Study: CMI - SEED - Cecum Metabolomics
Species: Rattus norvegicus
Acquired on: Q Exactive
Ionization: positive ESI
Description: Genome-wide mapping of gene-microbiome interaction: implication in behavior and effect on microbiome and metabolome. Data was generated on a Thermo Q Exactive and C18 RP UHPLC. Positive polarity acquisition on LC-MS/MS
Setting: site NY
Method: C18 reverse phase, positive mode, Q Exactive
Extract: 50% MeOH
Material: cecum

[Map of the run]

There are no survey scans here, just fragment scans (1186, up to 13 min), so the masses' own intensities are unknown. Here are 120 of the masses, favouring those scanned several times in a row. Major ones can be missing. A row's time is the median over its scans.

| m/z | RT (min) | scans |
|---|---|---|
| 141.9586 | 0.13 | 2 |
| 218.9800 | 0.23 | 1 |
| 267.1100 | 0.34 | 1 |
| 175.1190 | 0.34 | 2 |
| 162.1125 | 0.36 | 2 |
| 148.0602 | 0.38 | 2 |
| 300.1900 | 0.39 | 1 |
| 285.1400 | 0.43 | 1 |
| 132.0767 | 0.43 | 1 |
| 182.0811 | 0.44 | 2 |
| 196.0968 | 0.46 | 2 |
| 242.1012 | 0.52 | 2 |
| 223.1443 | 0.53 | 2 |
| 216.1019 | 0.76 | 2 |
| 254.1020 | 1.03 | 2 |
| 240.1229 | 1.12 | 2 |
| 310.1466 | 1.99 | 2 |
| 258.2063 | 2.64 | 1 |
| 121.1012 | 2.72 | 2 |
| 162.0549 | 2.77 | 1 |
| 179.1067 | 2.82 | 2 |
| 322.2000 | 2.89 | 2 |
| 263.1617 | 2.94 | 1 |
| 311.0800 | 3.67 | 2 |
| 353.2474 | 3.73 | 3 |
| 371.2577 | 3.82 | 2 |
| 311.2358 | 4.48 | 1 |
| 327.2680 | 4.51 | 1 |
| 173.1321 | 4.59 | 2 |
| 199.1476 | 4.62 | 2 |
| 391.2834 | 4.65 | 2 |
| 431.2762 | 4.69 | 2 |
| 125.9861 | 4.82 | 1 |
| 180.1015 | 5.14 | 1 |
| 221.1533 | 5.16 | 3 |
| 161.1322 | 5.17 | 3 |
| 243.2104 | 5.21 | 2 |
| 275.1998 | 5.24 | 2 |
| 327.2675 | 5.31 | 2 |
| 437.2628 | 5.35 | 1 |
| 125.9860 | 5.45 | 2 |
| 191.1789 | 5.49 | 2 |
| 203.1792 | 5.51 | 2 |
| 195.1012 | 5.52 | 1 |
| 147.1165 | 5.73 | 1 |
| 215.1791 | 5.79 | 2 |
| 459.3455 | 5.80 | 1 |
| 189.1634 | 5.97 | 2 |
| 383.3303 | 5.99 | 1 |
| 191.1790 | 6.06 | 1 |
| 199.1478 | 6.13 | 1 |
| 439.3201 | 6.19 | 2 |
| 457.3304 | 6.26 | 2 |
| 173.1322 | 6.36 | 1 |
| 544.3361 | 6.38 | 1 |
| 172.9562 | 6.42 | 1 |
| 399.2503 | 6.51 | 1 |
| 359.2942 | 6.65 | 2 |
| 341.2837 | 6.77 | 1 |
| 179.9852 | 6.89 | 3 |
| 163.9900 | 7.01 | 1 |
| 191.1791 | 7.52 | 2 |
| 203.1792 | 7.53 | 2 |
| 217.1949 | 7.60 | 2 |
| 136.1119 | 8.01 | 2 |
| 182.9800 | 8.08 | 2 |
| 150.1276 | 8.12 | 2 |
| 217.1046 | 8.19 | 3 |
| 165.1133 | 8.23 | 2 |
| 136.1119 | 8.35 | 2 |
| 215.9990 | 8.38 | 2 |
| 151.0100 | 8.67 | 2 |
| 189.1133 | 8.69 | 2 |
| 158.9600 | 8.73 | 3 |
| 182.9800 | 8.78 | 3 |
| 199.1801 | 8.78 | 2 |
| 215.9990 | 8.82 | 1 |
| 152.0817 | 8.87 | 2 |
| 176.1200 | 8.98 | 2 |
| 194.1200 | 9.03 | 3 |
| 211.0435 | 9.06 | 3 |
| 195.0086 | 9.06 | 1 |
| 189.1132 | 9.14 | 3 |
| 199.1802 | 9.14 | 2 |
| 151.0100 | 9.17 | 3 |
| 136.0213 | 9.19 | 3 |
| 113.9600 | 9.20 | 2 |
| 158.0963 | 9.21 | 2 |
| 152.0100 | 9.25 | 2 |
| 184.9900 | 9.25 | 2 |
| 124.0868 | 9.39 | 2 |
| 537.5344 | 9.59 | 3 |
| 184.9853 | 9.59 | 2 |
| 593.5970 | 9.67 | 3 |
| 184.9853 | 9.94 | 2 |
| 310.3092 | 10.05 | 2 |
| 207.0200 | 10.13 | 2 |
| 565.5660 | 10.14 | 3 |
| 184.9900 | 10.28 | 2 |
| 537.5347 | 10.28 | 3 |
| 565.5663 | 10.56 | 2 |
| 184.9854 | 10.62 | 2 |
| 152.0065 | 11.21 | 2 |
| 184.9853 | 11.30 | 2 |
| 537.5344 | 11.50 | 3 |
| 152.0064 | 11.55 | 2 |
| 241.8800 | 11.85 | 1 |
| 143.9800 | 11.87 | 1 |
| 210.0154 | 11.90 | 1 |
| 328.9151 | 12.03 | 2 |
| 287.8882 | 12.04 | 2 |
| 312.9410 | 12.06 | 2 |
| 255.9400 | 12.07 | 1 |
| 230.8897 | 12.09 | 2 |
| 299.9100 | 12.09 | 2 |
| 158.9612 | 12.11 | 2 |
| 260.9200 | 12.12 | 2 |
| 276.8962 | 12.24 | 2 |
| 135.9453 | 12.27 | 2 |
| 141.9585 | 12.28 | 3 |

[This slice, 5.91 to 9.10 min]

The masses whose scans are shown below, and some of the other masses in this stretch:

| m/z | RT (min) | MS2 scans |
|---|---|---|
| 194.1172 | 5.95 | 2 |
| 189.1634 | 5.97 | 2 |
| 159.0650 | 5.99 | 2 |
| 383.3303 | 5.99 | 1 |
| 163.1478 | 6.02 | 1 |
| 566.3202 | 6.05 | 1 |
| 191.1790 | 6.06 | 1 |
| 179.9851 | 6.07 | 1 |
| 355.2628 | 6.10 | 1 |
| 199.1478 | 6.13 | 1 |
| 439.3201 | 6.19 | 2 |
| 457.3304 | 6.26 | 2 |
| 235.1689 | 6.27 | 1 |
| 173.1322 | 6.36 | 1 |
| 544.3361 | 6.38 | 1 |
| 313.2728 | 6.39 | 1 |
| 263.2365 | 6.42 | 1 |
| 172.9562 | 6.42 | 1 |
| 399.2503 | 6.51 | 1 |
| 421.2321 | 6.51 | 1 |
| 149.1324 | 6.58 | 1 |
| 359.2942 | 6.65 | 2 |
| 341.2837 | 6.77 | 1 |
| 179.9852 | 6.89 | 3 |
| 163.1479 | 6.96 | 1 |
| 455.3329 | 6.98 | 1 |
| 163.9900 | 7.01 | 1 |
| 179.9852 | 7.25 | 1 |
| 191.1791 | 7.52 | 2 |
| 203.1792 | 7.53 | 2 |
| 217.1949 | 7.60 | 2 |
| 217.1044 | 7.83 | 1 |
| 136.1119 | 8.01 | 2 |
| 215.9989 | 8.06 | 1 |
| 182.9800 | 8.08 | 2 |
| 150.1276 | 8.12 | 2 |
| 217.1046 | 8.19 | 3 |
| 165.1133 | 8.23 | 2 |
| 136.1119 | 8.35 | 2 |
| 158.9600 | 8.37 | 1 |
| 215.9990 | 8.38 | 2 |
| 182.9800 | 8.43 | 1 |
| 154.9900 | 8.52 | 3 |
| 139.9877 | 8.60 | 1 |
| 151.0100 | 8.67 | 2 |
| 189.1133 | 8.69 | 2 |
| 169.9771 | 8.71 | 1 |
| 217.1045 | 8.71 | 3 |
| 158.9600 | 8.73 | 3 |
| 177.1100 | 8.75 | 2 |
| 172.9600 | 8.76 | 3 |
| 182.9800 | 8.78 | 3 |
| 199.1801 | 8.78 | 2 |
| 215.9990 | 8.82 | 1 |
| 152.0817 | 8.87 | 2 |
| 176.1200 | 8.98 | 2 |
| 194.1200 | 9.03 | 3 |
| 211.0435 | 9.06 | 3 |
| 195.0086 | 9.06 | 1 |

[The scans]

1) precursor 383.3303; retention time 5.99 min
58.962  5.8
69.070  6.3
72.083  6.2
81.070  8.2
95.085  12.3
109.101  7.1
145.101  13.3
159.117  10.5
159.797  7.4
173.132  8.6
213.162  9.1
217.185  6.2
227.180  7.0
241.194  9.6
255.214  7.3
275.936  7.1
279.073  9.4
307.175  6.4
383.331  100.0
Tentative composition C27H43O+. Class: Steroids and steroid derivatives.
Assigned peaks:
  383.331 C27H43O+ precursor
  241.194 C18H25+
  173.132 C13H17+
  159.117 C12H15+
  145.101 C11H13+
  109.101 C8H13+
  95.085 C7H11+
  81.070 C6H9+
  69.070 C5H9+
Chance of each structure:
  C=C(C)CC=CC(C)C1CCC2C3CC=C4CC(O)CCC4(C)C3CCC12C as [M+H]+: 0.08
  20,22-dihydroxycholesterol, CC(C)CCC(O)C(C)(O)C1CCC2C3CC=C4CC(O)CCC4(C)C3CCC21C as [M+H-2H2O]+: 0.06
  CC(C)=CCCC(C)C1CCC2C3CC=C4C5C(O)CCC4(C)C3C5CC12C as [M+H]+: 0.05
  CC(C)=CCCC(C)C1CCC2C3=C(CCC21C)C1(C)C(=CC3)CCCC1O as [M+H]+: 0.04
  none of these: 0.77

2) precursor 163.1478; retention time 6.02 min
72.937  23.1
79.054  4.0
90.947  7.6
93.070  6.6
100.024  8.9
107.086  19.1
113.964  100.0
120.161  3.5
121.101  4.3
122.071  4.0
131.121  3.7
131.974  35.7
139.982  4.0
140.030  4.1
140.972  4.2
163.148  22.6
Tentative composition C12H19+. This spectrum alone may not be enough to confirm it. Some main peaks are unassigned, so the spectrum may be mixed.

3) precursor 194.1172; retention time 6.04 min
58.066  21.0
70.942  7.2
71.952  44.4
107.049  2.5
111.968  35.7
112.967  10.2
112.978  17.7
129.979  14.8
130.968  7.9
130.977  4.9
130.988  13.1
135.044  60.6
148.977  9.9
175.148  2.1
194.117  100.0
Likely formula C11H16NO2 ([M]+, ion C11H16NO2+).

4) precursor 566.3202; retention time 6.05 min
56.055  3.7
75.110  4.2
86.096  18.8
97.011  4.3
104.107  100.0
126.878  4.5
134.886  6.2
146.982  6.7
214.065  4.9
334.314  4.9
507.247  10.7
Tentatively the lipid LPC 20:4 (C28H50NO7P, [M+Na]+).
Assigned peaks:
  507.247 C25H41NaO7P+ (loss of C3H9N)
  146.982 C2H5NaO4P+
  104.107 C5H14NO+
  86.096 C5H12N+

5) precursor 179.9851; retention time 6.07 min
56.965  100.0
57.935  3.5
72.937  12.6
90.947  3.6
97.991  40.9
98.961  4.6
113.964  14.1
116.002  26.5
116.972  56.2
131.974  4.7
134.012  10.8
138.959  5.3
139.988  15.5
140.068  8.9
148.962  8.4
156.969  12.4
Likely inorganic or metal-containing ion.

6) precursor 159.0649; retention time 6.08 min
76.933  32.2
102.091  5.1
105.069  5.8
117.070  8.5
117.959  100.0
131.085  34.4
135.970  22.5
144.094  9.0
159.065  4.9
Likely inorganic or metal-containing ion. This scan alone may not settle the call.

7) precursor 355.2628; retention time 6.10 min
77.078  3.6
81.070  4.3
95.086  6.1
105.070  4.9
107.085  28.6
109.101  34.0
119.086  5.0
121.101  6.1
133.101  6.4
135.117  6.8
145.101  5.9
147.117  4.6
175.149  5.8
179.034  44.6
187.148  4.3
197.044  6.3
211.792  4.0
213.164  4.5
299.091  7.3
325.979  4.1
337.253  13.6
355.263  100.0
Ion formula C24H35O2+; adduct and structure open.
Assigned peaks:
  355.263 C24H35O2+ precursor
  337.253 C24H33O+ (loss of H2O)
  213.164 C16H21+
  187.148 C14H19+
  175.149 C13H19+
  147.117 C11H15+
  145.101 C11H13+
  135.117 C10H15+
  133.101 C10H13+
  121.101 C9H13+
  119.086 C9H11+
  109.101 C8H13+
  107.085 C8H11+
  105.070 C8H9+
  95.086 C7H11+
  81.070 C6H9+

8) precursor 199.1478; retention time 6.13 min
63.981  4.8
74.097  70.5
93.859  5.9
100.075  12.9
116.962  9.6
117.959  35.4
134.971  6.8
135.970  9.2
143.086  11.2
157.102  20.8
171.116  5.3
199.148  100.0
Ion formula C15H19+; adduct and structure open. This scan alone may not settle the call.

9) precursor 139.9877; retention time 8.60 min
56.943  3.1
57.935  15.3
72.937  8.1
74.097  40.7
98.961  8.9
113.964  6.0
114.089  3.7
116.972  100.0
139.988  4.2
Likely inorganic or metal-containing ion. This scan alone may not settle the call.

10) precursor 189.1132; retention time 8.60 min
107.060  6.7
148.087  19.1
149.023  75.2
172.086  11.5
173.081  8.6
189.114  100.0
Likely formula C10H12N4 ([M+H]+, ion C10H13N4+).

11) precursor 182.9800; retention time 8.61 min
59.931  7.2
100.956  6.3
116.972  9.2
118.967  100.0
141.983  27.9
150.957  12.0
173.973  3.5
Likely inorganic or metal-containing ion.

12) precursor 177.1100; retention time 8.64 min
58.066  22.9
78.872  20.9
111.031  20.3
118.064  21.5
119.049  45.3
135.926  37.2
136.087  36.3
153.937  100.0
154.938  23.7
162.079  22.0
Low-mass fragments fit 58.066 C3H8N+.

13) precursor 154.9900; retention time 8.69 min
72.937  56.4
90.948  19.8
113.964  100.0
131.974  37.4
Likely inorganic or metal-containing ion.

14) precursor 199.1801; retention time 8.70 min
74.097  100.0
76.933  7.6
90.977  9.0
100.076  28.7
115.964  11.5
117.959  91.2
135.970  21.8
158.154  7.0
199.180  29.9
Likely formula C11H22N2O ([M+H]+, ion C11H23N2O+). Class: Organic carbonic acids and derivatives.
Assigned peaks:
  199.180 C11H23N2O+ precursor
  158.154 C9H20NO+ (loss of C2H3N)
  100.076 C5H10NO+ (loss of C6H13N)
  74.097 C4H12N+
Chance of each structure for C11H22N2O [M+H]+:
  3-cyclohexyl-1,1-diethylurea, CCN(CC)C(=O)NC1CCCCC1: 0.49
  none of these: 0.51

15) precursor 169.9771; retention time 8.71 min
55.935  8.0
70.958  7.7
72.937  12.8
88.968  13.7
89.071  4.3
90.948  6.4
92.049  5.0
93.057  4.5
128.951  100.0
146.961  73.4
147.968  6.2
Likely inorganic or metal-containing ion.

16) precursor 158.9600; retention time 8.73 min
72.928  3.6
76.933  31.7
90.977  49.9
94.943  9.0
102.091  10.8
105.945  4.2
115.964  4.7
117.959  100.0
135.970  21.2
Likely inorganic or metal-containing ion.

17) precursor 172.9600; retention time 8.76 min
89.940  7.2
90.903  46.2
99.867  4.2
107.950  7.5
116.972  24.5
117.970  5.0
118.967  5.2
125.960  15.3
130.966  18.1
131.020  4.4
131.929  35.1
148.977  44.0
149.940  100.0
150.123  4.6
Likely inorganic or metal-containing ion. This scan alone may not settle the call.

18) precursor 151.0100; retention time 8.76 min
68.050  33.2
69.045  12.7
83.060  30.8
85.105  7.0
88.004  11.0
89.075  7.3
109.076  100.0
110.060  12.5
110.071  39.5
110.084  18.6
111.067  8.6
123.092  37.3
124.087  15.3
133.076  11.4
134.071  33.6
No annotation.

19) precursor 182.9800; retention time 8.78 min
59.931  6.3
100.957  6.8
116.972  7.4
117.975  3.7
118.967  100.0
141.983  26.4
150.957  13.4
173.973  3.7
Likely inorganic or metal-containing ion.

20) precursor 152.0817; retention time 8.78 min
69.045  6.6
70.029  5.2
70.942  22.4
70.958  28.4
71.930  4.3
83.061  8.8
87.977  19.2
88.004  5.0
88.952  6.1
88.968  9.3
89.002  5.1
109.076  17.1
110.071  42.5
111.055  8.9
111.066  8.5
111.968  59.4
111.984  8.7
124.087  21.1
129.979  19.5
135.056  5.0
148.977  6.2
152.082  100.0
Likely formula C7H9N3O ([M+H]+, ion C7H10N3O+).

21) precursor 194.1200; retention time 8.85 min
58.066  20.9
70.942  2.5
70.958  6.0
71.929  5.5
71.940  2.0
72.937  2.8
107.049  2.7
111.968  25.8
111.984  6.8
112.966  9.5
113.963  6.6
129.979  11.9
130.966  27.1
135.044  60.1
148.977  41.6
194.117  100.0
Likely formula C11H15NO2 ([M+H]+, ion C11H16NO2+).

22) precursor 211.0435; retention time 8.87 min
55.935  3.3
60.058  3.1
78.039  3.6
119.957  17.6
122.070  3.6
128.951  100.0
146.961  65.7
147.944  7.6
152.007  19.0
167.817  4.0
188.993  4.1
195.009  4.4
Likely inorganic or metal-containing ion.

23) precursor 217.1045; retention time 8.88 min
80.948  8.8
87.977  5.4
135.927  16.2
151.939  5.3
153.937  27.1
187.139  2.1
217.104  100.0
Likely inorganic or metal-containing ion.

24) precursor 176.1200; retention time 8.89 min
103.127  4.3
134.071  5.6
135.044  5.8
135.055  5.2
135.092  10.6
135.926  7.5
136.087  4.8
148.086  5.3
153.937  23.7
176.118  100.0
Low-mass fragments fit 135.092 C8H11N2+.

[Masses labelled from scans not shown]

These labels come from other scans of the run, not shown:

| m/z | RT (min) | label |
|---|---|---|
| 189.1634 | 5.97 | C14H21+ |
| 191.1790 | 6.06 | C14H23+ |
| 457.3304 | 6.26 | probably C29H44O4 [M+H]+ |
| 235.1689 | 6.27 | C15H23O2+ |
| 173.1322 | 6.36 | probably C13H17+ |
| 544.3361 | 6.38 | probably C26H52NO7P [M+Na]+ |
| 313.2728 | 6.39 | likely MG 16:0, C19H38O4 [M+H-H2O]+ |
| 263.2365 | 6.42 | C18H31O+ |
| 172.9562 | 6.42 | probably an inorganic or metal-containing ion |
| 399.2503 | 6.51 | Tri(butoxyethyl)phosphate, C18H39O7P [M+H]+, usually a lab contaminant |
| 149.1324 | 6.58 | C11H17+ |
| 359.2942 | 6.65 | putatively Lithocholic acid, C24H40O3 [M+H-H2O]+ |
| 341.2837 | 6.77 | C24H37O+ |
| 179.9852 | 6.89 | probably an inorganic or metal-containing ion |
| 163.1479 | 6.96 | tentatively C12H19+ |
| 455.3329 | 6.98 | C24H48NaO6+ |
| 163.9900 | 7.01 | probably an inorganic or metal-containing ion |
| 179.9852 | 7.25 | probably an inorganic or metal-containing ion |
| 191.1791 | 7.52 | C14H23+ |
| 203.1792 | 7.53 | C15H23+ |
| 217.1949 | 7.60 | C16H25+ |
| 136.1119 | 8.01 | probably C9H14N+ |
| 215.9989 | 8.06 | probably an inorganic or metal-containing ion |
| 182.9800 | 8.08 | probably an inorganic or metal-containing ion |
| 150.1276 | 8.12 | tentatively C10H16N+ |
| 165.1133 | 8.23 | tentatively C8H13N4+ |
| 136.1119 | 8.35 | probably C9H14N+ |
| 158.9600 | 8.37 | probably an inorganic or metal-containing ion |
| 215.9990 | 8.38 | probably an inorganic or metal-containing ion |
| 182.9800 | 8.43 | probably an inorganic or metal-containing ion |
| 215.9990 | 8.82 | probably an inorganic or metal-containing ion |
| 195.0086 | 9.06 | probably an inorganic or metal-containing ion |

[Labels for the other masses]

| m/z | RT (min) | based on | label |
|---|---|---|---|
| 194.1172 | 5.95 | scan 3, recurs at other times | probably C11H16NO2 [M]+ (perhaps background, or a peak's tail) |
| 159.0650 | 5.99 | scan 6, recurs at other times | probably an inorganic or metal-containing ion (perhaps background, or a peak's tail) |
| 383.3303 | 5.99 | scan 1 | tentatively C27H43O+ |
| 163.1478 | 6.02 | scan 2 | tentatively C12H19+ (the spectrum may be mixed) |
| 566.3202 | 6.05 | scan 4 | tentatively LPC 20:4, C28H50NO7P [M+Na]+ |
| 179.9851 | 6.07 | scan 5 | probably an inorganic or metal-containing ion |
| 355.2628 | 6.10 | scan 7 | C24H35O2+ |
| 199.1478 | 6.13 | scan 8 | probably C15H19+ |
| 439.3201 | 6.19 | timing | probably [M+H-H2O]+ of the molecule that gives 457.3304 (C29H44O4) |
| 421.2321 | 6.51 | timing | probably [M+Na]+ of the molecule that gives 399.2503 (Tri(butoxyethyl)phosphate), usually a lab contaminant |
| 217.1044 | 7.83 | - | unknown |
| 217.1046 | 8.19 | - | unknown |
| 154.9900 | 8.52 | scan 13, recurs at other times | probably an inorganic or metal-containing ion (perhaps background, or a peak's tail) |
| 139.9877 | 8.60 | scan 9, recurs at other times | probably an inorganic or metal-containing ion (perhaps background, or a peak's tail) |
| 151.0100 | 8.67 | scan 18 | unknown |
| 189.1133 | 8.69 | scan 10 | probably C10H12N4 [M+H]+ |
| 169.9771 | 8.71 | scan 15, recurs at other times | probably an inorganic or metal-containing ion (perhaps background, or a peak's tail) |
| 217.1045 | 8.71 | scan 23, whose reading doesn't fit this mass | unknown |
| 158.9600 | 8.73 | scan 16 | probably an inorganic or metal-containing ion |
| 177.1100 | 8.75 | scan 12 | unknown |
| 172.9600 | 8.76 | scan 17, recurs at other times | probably an inorganic or metal-containing ion (perhaps background, or a peak's tail) |
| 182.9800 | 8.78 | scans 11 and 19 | probably an inorganic or metal-containing ion |
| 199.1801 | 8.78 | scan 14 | probably C11H22N2O [M+H]+ |
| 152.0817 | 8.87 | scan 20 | probably C7H9N3O [M+H]+ |
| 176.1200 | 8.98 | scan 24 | unknown |
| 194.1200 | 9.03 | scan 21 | probably C11H15NO2 [M+H]+ |
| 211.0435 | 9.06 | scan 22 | probably an inorganic or metal-containing ion |

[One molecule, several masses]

- At 6.26 min, 2 masses probably come from one molecule, C29H44O4: 457.3304 [M+H]+ and 439.3201 [M+H-H2O]+.
- At 6.51 min, 2 masses probably come from one molecule, Tri(butoxyethyl)phosphate (C18H39O7P), usually a lab contaminant: 399.2503 [M+H]+ and 421.2321 [M+Na]+.